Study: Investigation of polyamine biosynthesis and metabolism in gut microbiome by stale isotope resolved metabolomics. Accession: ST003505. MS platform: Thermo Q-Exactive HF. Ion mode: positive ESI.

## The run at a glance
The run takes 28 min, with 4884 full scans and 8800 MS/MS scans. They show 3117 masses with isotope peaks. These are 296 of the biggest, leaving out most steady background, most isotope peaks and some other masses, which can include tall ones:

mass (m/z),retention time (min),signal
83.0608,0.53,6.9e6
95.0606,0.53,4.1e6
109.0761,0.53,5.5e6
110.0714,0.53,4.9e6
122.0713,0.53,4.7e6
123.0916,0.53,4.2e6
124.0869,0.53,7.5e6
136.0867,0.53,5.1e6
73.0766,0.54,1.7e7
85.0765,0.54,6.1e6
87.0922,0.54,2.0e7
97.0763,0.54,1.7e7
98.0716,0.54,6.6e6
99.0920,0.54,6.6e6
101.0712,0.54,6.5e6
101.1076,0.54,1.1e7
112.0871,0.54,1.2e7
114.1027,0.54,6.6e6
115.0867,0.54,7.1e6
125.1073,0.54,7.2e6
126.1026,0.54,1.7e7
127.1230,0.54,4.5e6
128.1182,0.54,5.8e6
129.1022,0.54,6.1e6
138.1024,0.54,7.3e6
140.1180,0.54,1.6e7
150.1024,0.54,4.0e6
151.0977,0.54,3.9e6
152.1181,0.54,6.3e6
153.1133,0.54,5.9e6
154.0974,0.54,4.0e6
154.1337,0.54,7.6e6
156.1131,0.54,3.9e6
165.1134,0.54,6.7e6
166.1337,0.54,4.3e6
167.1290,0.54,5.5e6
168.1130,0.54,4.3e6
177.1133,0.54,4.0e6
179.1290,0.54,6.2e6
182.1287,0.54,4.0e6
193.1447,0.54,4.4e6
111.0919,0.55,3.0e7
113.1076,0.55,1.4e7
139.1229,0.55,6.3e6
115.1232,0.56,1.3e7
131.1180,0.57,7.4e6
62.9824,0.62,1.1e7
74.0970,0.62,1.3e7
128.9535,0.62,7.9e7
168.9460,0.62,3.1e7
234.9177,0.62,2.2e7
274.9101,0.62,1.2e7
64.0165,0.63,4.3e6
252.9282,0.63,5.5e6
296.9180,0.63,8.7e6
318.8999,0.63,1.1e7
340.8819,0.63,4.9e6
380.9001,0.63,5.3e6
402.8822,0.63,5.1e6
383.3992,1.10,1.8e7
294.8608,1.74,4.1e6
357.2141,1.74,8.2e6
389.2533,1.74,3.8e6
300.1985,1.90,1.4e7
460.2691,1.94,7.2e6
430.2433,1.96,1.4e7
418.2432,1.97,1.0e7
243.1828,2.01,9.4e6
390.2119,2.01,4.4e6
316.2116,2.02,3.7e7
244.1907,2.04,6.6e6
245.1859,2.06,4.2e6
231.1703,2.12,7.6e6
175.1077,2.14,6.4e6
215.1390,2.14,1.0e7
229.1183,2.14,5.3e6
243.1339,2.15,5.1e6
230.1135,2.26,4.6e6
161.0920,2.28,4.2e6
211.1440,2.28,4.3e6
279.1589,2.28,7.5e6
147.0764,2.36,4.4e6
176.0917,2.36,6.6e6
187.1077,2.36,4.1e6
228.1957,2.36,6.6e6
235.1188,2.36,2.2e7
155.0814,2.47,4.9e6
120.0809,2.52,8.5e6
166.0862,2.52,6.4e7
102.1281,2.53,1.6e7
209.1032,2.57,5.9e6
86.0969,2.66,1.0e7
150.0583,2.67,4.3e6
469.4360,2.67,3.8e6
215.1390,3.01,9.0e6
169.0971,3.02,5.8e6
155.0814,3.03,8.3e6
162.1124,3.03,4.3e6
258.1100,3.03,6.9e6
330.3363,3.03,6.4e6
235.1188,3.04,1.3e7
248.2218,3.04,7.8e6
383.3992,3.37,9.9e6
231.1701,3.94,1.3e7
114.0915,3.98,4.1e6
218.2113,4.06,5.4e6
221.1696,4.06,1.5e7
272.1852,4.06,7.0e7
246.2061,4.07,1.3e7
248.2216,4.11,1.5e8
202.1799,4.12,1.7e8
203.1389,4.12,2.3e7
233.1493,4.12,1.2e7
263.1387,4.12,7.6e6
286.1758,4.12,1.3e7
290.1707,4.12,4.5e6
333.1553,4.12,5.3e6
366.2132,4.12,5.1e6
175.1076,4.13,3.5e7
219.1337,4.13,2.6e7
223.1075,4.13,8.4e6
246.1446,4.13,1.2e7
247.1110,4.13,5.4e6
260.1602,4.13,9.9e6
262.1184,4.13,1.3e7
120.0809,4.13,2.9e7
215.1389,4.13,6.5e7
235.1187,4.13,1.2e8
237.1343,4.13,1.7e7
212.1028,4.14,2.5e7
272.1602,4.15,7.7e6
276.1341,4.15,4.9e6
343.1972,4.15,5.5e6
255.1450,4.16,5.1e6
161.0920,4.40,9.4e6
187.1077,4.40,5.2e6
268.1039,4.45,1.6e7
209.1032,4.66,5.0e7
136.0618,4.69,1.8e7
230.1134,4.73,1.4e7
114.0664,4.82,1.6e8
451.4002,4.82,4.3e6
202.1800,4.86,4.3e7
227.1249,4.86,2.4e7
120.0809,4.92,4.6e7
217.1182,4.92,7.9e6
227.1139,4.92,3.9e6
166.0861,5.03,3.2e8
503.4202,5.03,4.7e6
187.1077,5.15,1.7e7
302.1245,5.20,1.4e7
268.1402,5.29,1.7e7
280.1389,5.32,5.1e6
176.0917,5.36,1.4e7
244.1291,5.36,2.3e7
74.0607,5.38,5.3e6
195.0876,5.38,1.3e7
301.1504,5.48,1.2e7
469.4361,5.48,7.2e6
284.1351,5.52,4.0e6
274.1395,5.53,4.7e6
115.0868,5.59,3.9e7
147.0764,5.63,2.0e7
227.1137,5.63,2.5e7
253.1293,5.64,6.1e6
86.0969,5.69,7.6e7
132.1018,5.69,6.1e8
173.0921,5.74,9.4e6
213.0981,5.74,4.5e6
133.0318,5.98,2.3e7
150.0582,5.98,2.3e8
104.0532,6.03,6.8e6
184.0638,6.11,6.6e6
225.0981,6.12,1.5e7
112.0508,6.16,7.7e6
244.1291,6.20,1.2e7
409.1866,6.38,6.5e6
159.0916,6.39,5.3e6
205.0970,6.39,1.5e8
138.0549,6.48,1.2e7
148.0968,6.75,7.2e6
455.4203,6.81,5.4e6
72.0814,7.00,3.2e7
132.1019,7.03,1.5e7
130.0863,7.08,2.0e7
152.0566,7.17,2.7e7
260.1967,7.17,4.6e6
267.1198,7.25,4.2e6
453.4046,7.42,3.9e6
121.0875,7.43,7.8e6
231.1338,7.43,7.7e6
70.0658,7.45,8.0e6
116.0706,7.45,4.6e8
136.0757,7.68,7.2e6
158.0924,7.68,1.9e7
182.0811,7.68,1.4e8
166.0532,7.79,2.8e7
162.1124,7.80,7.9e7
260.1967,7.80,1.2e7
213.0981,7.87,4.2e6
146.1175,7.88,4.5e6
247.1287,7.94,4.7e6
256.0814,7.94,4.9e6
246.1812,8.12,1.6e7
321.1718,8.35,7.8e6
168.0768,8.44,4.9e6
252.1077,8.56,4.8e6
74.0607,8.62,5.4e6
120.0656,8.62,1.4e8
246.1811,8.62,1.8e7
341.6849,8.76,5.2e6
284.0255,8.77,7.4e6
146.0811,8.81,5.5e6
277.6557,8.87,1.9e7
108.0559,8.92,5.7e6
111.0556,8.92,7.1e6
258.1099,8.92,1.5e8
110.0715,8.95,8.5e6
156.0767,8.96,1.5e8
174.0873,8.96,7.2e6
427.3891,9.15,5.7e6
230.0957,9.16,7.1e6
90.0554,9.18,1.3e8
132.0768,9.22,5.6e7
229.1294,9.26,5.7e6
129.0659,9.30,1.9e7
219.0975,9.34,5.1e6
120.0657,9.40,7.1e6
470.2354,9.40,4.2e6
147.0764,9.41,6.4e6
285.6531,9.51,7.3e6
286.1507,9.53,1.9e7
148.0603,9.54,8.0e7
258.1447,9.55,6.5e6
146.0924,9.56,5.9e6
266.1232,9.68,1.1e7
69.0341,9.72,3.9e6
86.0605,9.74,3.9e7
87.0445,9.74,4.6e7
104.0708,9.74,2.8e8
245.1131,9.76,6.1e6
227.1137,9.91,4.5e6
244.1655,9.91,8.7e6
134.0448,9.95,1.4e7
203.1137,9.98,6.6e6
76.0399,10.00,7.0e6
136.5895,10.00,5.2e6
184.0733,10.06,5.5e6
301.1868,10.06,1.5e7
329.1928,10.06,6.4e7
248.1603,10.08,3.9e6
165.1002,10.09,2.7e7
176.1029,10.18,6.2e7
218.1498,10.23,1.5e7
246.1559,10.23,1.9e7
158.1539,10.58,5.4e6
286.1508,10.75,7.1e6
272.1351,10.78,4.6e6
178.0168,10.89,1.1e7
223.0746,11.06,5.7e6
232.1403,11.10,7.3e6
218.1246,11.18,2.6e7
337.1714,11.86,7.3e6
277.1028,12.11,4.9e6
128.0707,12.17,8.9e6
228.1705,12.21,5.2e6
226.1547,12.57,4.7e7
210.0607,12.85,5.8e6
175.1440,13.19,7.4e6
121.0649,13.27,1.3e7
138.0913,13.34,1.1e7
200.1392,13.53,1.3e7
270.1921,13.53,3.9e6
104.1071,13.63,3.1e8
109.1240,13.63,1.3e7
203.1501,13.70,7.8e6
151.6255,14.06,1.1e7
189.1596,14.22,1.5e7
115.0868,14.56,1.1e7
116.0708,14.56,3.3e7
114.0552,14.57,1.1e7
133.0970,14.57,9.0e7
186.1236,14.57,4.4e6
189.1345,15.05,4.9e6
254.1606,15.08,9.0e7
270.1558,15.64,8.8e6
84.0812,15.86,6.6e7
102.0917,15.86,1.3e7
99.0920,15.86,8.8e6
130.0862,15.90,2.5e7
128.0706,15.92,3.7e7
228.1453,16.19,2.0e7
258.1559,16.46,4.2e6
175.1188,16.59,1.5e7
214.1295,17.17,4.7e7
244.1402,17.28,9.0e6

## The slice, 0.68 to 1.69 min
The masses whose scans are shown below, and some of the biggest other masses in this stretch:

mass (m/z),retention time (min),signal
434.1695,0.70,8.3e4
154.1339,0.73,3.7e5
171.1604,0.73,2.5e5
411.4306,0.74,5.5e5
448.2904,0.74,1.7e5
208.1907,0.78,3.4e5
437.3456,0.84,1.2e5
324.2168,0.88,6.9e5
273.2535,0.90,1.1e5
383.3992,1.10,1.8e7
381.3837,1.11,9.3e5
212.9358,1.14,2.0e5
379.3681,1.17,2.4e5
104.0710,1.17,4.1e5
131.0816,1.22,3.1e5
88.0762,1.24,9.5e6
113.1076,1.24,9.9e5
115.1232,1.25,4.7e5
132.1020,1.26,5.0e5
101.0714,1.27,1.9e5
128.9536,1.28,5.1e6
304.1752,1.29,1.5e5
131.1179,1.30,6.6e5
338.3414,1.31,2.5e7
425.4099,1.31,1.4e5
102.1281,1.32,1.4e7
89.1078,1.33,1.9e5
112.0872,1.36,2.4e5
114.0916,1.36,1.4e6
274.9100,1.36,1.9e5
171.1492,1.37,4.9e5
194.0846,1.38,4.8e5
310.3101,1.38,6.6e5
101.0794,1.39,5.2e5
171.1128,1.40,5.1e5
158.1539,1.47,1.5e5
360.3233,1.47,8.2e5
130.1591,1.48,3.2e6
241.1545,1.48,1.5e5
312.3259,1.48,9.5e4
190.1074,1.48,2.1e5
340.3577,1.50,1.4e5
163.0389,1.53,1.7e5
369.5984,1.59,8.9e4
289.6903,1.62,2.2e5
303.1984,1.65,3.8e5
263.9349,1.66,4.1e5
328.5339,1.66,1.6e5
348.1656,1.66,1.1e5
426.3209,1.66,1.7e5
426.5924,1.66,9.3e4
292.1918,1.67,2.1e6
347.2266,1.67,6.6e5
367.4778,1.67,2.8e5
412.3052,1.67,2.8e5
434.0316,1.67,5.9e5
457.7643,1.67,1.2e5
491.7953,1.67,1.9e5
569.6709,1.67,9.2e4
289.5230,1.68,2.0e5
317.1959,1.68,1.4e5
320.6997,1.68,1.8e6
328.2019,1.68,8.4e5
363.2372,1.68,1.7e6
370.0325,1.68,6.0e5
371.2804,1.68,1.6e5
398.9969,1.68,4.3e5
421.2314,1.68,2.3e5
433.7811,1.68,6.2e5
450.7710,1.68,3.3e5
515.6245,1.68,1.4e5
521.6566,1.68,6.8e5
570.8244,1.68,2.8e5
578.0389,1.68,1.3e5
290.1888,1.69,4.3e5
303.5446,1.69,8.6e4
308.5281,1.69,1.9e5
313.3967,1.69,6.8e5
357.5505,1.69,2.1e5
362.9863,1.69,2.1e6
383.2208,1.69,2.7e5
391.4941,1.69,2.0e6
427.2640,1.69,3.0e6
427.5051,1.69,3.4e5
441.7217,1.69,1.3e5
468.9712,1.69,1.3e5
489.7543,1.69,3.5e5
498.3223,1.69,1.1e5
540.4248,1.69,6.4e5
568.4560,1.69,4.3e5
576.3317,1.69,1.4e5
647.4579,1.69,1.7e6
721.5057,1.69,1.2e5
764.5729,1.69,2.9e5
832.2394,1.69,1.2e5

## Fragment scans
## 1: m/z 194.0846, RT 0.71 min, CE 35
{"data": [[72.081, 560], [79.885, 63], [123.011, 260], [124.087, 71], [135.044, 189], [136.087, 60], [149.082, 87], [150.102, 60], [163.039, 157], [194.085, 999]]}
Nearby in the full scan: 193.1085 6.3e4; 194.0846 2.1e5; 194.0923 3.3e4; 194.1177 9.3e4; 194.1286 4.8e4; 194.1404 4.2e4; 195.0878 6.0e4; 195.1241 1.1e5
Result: By mass alone: 72.081 C4H10N+. The spectrum may be mixed.

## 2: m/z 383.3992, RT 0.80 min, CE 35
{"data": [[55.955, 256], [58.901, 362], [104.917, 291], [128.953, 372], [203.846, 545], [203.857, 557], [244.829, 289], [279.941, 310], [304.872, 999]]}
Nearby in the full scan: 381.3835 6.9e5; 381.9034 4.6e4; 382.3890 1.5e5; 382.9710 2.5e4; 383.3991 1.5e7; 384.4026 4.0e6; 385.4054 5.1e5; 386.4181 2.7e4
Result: Best ion formula, uncertain: C24H51N2O+. This ion alone may not settle the call. Much of the strong signal is not assigned to this ion.

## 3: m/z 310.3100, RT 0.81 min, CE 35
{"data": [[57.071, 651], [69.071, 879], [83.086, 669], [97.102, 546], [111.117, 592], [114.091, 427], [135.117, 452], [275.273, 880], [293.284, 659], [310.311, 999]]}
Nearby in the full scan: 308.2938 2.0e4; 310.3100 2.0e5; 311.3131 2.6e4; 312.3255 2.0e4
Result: C20H40NO+; most likely C20H39NO as [M+H]+. No structure assigned.
Peak assignments: 310.311 C20H40NO+ (precursor); 293.284 C20H37O+; 275.273 C20H35+; 135.117 C10H15+; 114.091 C6H12NO+; 111.117 C8H15+; 97.102 C7H13+; 83.086 C6H11+; 69.071 C5H9+; 57.071 C4H9+

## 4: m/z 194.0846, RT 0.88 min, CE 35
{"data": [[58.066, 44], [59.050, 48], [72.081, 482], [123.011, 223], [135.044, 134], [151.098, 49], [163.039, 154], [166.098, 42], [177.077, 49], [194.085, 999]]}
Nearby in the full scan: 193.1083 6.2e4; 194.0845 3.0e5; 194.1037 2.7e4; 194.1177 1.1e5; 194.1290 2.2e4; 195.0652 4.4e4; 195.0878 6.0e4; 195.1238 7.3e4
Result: Ion formula C7H16NO3S+; adduct and structure open. This ion alone may not settle the call.
Peak assignments: 194.085 C7H16NO3S+ (precursor); 123.011 C3H7O3S+; 72.081 C4H10N+; 59.050 C3H7O+; 58.066 C3H8N+

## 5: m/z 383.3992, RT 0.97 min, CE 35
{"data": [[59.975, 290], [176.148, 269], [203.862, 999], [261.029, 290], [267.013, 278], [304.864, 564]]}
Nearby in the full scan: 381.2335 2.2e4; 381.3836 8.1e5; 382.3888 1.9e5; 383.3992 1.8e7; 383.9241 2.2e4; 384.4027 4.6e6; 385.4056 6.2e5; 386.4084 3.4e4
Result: Best ion formula, uncertain: C24H51N2O+. This ion alone may not settle the call. Much of the strong signal is not assigned to this ion.

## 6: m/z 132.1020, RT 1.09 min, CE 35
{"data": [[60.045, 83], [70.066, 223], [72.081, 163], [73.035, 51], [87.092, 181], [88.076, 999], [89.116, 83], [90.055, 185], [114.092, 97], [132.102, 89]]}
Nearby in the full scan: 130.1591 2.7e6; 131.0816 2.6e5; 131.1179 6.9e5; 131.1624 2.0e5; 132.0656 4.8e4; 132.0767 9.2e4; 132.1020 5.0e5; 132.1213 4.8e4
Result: Ion formula C6H14NO2+; adduct and structure open.
Peak assignments: 132.102 C6H14NO2+ (precursor); 114.092 C6H12NO+; 90.055 C3H8NO2+; 88.076 C4H10NO+; 72.081 C4H10N+; 70.066 C4H8N+; 60.045 C2H6NO+

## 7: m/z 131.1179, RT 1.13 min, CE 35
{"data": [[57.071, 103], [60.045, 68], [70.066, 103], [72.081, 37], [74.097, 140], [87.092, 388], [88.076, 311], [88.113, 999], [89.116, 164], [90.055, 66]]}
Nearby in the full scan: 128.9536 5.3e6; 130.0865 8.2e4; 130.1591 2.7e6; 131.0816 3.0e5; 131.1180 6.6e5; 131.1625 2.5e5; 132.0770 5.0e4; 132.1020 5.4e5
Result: C6H15N2O+; most likely C6H14N2O as [M+H]+. No structure assigned.
Peak assignments: 88.113 C5H14N+; 88.076 C4H10NO+; 87.092 C4H11N2+; 74.097 C4H12N+; 70.066 C4H8N+; 60.045 C2H6NO+; 57.071 C4H9+

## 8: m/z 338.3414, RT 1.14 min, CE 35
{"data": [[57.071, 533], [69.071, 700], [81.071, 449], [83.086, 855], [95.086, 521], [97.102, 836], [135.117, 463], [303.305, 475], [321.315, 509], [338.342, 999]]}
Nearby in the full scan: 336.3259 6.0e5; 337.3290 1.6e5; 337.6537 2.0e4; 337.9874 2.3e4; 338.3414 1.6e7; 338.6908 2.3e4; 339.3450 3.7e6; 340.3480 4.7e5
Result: Ion formula C22H44NO+; adduct and structure open. Class: Fatty Acyls. May be an in-source fragment.
Peak assignments: 338.342 C22H44NO+ (precursor); 321.315 C22H41O+; 303.305 C22H39+; 135.117 C10H15+; 97.102 C7H13+; 95.086 C7H11+; 83.086 C6H11+; 81.071 C6H9+; 69.071 C5H9+; 57.071 C4H9+

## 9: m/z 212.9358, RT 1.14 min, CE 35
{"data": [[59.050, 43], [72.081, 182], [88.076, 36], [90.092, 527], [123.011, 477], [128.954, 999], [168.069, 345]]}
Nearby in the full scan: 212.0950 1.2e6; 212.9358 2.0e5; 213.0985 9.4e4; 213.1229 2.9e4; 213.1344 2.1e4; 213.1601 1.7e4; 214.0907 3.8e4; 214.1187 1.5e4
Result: No annotation. The spectrum may be mixed.

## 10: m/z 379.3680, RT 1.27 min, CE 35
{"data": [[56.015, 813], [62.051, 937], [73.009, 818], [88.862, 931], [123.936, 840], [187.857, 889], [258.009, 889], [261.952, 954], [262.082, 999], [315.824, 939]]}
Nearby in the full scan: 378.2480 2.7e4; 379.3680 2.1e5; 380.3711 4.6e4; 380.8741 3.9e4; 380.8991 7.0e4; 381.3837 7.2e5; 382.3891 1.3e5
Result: Ion formula C24H47N2O+; adduct and structure open. This ion alone may not settle the call. Much of the strong signal is not assigned to this ion.

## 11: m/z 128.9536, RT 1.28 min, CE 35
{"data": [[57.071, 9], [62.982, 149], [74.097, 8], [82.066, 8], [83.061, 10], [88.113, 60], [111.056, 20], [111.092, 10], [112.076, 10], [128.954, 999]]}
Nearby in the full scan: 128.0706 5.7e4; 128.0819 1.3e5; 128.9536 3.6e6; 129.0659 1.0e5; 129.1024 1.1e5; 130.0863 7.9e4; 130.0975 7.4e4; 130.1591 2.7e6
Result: No annotation.

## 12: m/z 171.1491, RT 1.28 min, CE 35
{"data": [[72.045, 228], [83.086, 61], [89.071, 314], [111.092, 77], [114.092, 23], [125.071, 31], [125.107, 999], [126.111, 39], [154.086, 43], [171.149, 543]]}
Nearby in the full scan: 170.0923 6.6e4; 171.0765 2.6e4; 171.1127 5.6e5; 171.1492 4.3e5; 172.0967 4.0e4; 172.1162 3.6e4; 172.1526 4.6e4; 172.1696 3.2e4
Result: C9H19N2O+; most likely C9H18N2O as [M+H]+. No structure assigned. The spectrum may be mixed.
Peak assignments: 171.149 C9H19N2O+ (precursor); 125.107 C7H13N2+; 111.092 C6H11N2+; 89.071 C3H9N2O+; 83.086 C6H11+; 72.045 C3H6NO+

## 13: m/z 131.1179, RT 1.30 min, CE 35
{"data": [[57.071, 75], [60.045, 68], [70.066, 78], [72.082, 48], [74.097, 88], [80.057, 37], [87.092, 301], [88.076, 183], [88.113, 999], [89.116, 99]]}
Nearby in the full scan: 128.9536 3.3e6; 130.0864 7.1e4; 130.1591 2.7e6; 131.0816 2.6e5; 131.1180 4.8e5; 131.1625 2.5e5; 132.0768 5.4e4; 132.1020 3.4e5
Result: C6H15N2O+; most likely C6H14N2O as [M+H]+. No structure assigned. The spectrum may be mixed.
Peak assignments: 88.113 C5H14N+; 88.076 C4H10NO+; 87.092 C4H11N2+; 74.097 C4H12N+; 72.082 C4H10N+; 70.066 C4H8N+; 60.045 C2H6NO+; 57.071 C4H9+

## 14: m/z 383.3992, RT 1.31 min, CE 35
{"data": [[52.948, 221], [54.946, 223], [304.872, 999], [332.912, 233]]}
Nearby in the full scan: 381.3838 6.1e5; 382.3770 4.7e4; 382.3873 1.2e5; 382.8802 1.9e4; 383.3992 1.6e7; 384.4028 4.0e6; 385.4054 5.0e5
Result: Best ion formula, uncertain: C24H51N2O+. This scan alone may not settle the call. Much of the strong signal is not assigned to this ion.

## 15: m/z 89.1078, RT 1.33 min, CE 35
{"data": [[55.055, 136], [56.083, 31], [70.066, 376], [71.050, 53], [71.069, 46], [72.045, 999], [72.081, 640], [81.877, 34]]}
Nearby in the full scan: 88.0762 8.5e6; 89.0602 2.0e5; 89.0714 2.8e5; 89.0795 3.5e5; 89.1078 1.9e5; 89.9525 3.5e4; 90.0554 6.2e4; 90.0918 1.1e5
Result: Losses from the precursor: NH3 to 72.081. By mass alone: 72.081 C4H10N+. The spectrum may be mixed.

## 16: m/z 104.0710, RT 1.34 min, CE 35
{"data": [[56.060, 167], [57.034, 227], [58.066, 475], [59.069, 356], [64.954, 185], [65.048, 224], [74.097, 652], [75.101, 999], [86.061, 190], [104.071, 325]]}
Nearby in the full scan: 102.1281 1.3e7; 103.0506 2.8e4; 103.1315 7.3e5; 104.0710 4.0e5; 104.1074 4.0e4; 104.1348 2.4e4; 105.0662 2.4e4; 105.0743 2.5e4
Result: Ion formula C4H10NO2+; adduct and structure open.

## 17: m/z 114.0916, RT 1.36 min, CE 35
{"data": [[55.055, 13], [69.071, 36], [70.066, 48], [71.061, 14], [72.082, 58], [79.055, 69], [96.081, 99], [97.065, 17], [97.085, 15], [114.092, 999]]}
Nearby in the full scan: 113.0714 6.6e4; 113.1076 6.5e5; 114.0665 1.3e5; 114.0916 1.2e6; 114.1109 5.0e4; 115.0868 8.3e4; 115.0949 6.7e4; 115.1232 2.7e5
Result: C6H12NO+; most likely C6H11NO as [M+H]+. No structure assigned.
Chance of each structure for C6H13NO2 [M+H-H2O]+: Aminocaproic acid, NCCCCCC(=O)O: 0.08; Leucine, CC(C)CC(N)C(=O)O: 0.03; something else: 0.89
Peak assignments: 114.092 C6H12NO+ (precursor); 97.065 C6H9O+; 96.081 C6H10N+; 79.055 C6H7+; 72.082 C4H10N+; 70.066 C4H8N+; 69.071 C5H9+; 55.055 C4H7+

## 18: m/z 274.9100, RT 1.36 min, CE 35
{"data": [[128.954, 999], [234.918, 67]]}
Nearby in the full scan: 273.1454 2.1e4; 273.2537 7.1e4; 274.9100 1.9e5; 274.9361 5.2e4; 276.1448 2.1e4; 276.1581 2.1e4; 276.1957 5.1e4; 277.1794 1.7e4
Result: Reads as inorganic or metal-containing ion.

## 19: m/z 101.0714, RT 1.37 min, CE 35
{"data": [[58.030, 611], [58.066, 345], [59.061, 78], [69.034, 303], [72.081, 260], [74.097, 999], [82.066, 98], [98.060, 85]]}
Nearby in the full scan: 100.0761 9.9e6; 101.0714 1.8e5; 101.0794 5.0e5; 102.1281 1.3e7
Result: Best ion formula, uncertain: C4H9N2O+. The spectrum may be mixed.

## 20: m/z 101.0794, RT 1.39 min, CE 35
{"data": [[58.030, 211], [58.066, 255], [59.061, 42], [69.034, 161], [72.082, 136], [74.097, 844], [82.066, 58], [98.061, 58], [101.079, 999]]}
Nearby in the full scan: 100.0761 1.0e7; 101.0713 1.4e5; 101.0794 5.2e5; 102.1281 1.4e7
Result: Unassigned.

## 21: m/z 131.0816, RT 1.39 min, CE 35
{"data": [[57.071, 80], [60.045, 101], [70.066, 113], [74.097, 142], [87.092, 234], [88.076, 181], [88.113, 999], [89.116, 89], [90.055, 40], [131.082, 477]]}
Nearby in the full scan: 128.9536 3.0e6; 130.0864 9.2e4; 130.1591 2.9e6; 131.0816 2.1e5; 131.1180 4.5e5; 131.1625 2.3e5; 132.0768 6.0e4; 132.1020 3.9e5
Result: C5H11N2O2+; most likely C5H10N2O2 as [M+H]+. No structure assigned. The spectrum may be mixed.

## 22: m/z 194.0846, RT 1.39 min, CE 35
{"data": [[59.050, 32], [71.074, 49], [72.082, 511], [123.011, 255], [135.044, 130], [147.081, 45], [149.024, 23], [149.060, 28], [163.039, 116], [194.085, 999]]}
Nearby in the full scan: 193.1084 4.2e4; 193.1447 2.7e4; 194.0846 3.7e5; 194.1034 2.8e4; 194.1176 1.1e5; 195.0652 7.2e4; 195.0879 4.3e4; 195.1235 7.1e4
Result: Best ion formula, uncertain: C7H16NO3S+.
Peak assignments: 194.085 C7H16NO3S+ (precursor); 123.011 C3H7O3S+; 72.082 C4H10N+; 59.050 C3H7O+

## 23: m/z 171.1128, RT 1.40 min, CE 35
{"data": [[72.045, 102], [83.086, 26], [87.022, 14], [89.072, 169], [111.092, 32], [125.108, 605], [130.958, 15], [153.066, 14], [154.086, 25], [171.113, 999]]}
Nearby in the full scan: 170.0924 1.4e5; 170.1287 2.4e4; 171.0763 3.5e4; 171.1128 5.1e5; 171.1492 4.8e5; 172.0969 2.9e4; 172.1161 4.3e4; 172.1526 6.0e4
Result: C8H15N2O2+; most likely C8H14N2O2 as [M+H]+. No structure assigned. Class: Carboxylic acids and derivatives. The spectrum may be mixed.
Peak assignments: 171.113 C8H15N2O2+ (precursor); 154.086 C8H12NO2+; 125.108 C7H13N2+; 111.092 C6H11N2+; 89.072 C3H9N2O+; 83.086 C6H11+; 72.045 C3H6NO+

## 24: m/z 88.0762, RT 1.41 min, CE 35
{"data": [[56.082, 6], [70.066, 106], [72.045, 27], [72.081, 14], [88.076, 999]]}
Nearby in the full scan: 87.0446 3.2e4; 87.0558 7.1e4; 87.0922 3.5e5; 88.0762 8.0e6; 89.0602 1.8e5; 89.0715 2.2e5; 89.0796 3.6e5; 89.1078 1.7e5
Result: C4H10NO+; most likely C4H9NO as [M+H]+. No structure assigned.
Peak assignments: 88.076 C4H10NO+ (precursor); 72.045 C3H6NO+; 70.066 C4H8N+

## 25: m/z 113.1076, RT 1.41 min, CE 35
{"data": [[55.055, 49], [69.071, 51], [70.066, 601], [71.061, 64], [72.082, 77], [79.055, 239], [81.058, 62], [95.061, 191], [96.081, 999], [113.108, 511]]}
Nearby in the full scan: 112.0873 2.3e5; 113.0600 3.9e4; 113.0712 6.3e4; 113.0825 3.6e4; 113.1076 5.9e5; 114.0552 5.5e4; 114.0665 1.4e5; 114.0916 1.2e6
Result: C6H13N2+; most likely C6H12N2 as [M+H]+. No structure assigned.
Peak assignments: 113.108 C6H13N2+ (precursor); 96.081 C6H10N+; 72.082 C4H10N+; 71.061 C3H7N2+; 70.066 C4H8N+; 69.071 C5H9+; 55.055 C4H7+

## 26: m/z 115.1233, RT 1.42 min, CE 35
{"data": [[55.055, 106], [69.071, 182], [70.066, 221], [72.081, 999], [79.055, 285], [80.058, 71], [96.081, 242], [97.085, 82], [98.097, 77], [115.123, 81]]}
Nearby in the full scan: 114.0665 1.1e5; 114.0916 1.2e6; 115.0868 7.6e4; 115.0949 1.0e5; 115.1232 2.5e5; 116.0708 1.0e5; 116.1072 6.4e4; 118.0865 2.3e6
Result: C6H15N2+; most likely C6H14N2 as [M+H]+. No structure assigned.
Peak assignments: 115.123 C6H15N2+ (precursor); 98.097 C6H12N+; 72.081 C4H10N+; 70.066 C4H8N+; 69.071 C5H9+; 55.055 C4H7+

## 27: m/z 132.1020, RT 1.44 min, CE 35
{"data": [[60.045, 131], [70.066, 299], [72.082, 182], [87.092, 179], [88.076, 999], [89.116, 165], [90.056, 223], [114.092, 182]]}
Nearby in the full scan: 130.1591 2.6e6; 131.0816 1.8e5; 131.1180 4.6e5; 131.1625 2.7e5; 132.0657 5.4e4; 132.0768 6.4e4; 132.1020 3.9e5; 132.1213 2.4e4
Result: C6H14NO2+; most likely C6H13NO2 as [M+H]+. No structure assigned.
Chance of each structure for C6H13NO2 [M+H]+: 4-(2-Hydroxyethyl)morpholine, OCCN1CCOCC1: 0.17; something else: 0.83
Peak assignments: 114.092 C6H12NO+; 90.056 C3H8NO2+; 88.076 C4H10NO+; 72.082 C4H10N+; 70.066 C4H8N+; 60.045 C2H6NO+

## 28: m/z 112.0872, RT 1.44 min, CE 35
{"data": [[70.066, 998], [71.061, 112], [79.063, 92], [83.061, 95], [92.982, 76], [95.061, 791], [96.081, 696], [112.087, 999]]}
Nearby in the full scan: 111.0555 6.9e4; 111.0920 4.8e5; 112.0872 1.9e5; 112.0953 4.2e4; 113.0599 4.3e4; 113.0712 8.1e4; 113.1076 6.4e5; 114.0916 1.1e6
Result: C5H10N3+; most likely C5H9N3 as [M+H]+. No structure assigned.
Peak assignments: 112.087 C5H10N3+ (precursor); 95.061 C5H7N2+; 83.061 C4H7N2+; 71.061 C3H7N2+; 70.066 C4H8N+

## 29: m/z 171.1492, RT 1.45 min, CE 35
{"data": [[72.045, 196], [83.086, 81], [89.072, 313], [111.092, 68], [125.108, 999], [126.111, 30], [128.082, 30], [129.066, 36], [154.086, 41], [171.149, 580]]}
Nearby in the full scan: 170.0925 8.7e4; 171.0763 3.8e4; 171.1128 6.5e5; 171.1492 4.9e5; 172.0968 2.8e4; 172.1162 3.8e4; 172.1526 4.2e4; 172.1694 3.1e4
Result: C9H19N2O+; most likely C9H18N2O as [M+H]+. No structure assigned. The spectrum may be mixed.
Peak assignments: 171.149 C9H19N2O+ (precursor); 125.108 C7H13N2+; 111.092 C6H11N2+; 89.072 C3H9N2O+; 83.086 C6H11+; 72.045 C3H6NO+

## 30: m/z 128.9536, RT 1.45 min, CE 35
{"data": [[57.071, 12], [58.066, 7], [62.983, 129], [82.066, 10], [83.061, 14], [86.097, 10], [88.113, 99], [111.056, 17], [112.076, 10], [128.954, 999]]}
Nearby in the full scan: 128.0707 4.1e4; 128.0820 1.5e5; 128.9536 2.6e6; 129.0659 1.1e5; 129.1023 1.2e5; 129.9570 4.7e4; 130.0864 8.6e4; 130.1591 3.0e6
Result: No annotation.

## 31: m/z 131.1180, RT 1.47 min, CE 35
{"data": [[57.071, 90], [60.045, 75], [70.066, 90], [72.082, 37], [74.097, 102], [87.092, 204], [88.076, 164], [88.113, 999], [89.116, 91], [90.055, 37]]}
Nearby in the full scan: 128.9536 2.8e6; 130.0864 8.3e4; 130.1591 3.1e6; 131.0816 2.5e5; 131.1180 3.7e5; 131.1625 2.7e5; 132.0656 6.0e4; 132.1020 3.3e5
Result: C6H15N2O+; most likely C6H14N2O as [M+H]+. No structure assigned. The spectrum may be mixed.
Peak assignments: 88.113 C5H14N+; 88.076 C4H10NO+; 87.092 C4H11N2+; 74.097 C4H12N+; 70.066 C4H8N+; 60.045 C2H6NO+; 57.071 C4H9+

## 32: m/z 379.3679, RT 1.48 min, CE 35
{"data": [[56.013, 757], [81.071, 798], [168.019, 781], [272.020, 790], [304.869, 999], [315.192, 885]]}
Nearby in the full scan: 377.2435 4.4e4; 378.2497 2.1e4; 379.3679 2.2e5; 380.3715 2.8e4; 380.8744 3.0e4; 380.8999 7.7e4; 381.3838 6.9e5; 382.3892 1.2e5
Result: Best ion formula, uncertain: C24H47N2O+. This ion alone may not settle the call. Much of the strong signal is not assigned to this ion.

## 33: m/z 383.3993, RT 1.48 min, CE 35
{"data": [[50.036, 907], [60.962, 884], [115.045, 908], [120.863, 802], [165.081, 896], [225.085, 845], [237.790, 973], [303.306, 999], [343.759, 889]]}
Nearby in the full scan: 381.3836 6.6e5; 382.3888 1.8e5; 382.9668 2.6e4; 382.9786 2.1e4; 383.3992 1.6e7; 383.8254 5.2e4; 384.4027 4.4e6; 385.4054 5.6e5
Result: Best ion formula, uncertain: C24H51N2O+. This scan alone may not settle the call. Much of the strong signal is not assigned to this ion.

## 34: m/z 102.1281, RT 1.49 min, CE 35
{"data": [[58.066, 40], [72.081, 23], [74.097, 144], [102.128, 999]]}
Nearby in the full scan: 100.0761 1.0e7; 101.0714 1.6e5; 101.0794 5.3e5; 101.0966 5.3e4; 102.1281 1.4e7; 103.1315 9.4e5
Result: Tentatively Triethylamine, CCN(CC)CC (C6H15N, [M+H]+).
Chance of each structure for C6H15N [M+H]+: Triethylamine, CCN(CC)CC: 0.55; something else: 0.45
Peak assignments: 102.128 C6H16N+ (precursor); 74.097 C4H12N+; 72.081 C4H10N+; 58.066 C3H8N+

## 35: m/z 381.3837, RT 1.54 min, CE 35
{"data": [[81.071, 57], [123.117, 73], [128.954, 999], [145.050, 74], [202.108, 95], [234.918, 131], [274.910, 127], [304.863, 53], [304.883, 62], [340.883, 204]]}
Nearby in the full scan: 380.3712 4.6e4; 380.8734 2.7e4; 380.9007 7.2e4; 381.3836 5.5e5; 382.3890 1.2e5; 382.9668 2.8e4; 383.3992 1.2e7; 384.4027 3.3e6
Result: By mass alone: 123.117 C9H15+, 81.071 C6H9+.

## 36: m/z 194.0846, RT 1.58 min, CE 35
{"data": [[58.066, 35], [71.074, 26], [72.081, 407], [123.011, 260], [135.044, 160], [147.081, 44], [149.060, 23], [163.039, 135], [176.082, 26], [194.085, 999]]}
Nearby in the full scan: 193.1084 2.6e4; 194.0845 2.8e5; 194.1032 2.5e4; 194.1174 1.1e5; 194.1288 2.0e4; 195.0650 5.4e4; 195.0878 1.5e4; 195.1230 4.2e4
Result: Best ion formula, uncertain: C7H16NO3S+.
Peak assignments: 194.085 C7H16NO3S+ (precursor); 123.011 C3H7O3S+; 72.081 C4H10N+; 58.066 C3H8N+

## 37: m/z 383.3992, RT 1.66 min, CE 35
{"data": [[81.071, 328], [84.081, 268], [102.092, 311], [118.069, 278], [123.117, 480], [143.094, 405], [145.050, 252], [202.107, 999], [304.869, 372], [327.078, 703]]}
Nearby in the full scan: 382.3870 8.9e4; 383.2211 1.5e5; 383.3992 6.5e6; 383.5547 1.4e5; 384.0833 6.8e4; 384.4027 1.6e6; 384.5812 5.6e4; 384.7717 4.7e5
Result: Best ion formula, uncertain: C24H51N2O+. This scan alone may not settle the call. Much of the strong signal is not assigned to this ion.

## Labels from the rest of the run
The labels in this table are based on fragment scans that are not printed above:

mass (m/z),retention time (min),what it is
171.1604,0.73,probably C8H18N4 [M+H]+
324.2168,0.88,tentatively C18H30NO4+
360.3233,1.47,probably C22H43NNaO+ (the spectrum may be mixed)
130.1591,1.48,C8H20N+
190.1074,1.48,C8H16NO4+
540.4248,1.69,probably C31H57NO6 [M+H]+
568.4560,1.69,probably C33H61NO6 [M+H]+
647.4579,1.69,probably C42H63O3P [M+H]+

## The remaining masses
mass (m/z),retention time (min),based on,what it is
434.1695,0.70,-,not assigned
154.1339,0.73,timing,probably [M+H-NH3]+ of the molecule that gives 171.1604 (C8H18N4)
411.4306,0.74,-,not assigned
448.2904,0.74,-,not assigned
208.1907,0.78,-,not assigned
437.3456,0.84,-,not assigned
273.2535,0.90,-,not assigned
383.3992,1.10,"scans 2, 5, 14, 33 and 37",tentatively C24H51N2O+ (the spectrum may be mixed)
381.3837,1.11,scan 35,not assigned
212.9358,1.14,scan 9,not assigned
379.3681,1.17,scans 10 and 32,probably C24H47N2O+ (the spectrum may be mixed)
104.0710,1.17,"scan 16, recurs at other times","probably C4H10NO2+ (perhaps background, or a peak's tail)"
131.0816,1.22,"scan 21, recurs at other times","probably C5H10N2O2 [M+H]+ (the spectrum may be mixed) (perhaps background, or a peak's tail)"
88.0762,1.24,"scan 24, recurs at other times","probably C4H9NO [M+H]+ (perhaps background, or a peak's tail)"
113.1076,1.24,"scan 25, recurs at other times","probably C6H12N2 [M+H]+ (perhaps background, or a peak's tail)"
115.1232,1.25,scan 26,probably C6H14N2 [M+H]+
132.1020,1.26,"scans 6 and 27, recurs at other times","probably C6H13NO2 [M+H]+ (perhaps background, or a peak's tail)"
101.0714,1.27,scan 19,tentatively C4H9N2O+ (the spectrum may be mixed)
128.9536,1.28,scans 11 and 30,not assigned
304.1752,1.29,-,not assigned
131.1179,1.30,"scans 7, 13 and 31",probably C6H14N2O [M+H]+
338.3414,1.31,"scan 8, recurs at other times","C22H44NO+ (perhaps background, or a peak's tail)"
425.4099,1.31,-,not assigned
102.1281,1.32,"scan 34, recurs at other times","tentatively Triethylamine, C6H15N [M+H]+, usually a lab contaminant (perhaps background, or a peak's tail)"
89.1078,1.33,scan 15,not assigned
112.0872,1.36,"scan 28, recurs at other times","probably C5H9N3 [M+H]+ (perhaps background, or a peak's tail)"
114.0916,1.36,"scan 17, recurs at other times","probably C6H11NO [M+H]+ (perhaps background, or a peak's tail)"
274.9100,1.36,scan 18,probably an inorganic or metal-containing ion
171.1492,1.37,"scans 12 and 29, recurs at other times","probably C9H18N2O [M+H]+ (the spectrum may be mixed) (perhaps background, or a peak's tail)"
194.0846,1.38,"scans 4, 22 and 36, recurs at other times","probably C7H16NO3S+ (perhaps background, or a peak's tail)"
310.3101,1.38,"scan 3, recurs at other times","probably C20H39NO [M+H]+ (perhaps background, or a peak's tail)"
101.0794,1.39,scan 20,not assigned
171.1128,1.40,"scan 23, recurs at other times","probably C8H14N2O2 [M+H]+ (the spectrum may be mixed) (perhaps background, or a peak's tail)"
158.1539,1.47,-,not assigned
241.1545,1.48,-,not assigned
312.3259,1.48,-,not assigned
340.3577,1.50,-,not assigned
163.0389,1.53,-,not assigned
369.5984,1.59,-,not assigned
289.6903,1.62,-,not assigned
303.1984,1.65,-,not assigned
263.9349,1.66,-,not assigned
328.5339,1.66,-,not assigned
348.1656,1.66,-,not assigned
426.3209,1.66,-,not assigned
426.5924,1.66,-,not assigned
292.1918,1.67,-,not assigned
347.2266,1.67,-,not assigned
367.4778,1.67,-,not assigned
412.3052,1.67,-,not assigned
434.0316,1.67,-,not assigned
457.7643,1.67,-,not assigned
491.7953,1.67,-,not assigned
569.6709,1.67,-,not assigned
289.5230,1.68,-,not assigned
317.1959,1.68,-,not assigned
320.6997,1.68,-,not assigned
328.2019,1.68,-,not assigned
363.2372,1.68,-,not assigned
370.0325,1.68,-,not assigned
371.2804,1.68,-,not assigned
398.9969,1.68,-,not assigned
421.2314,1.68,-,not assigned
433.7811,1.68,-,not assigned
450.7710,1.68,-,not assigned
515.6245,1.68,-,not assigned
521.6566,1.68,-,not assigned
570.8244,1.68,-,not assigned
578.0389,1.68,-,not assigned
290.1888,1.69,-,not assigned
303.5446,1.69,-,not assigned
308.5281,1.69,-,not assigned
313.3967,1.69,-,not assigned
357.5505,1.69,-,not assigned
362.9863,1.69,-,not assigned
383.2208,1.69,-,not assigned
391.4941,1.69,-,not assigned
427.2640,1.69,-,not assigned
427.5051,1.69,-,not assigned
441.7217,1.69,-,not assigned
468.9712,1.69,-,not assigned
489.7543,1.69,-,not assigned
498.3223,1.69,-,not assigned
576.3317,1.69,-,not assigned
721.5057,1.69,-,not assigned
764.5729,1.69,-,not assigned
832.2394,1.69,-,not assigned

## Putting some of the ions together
- At 0.73 min, 2 masses probably come from one molecule, C8H18N4: 171.1604 [M+H]+ and 154.1339 [M+H-NH3]+.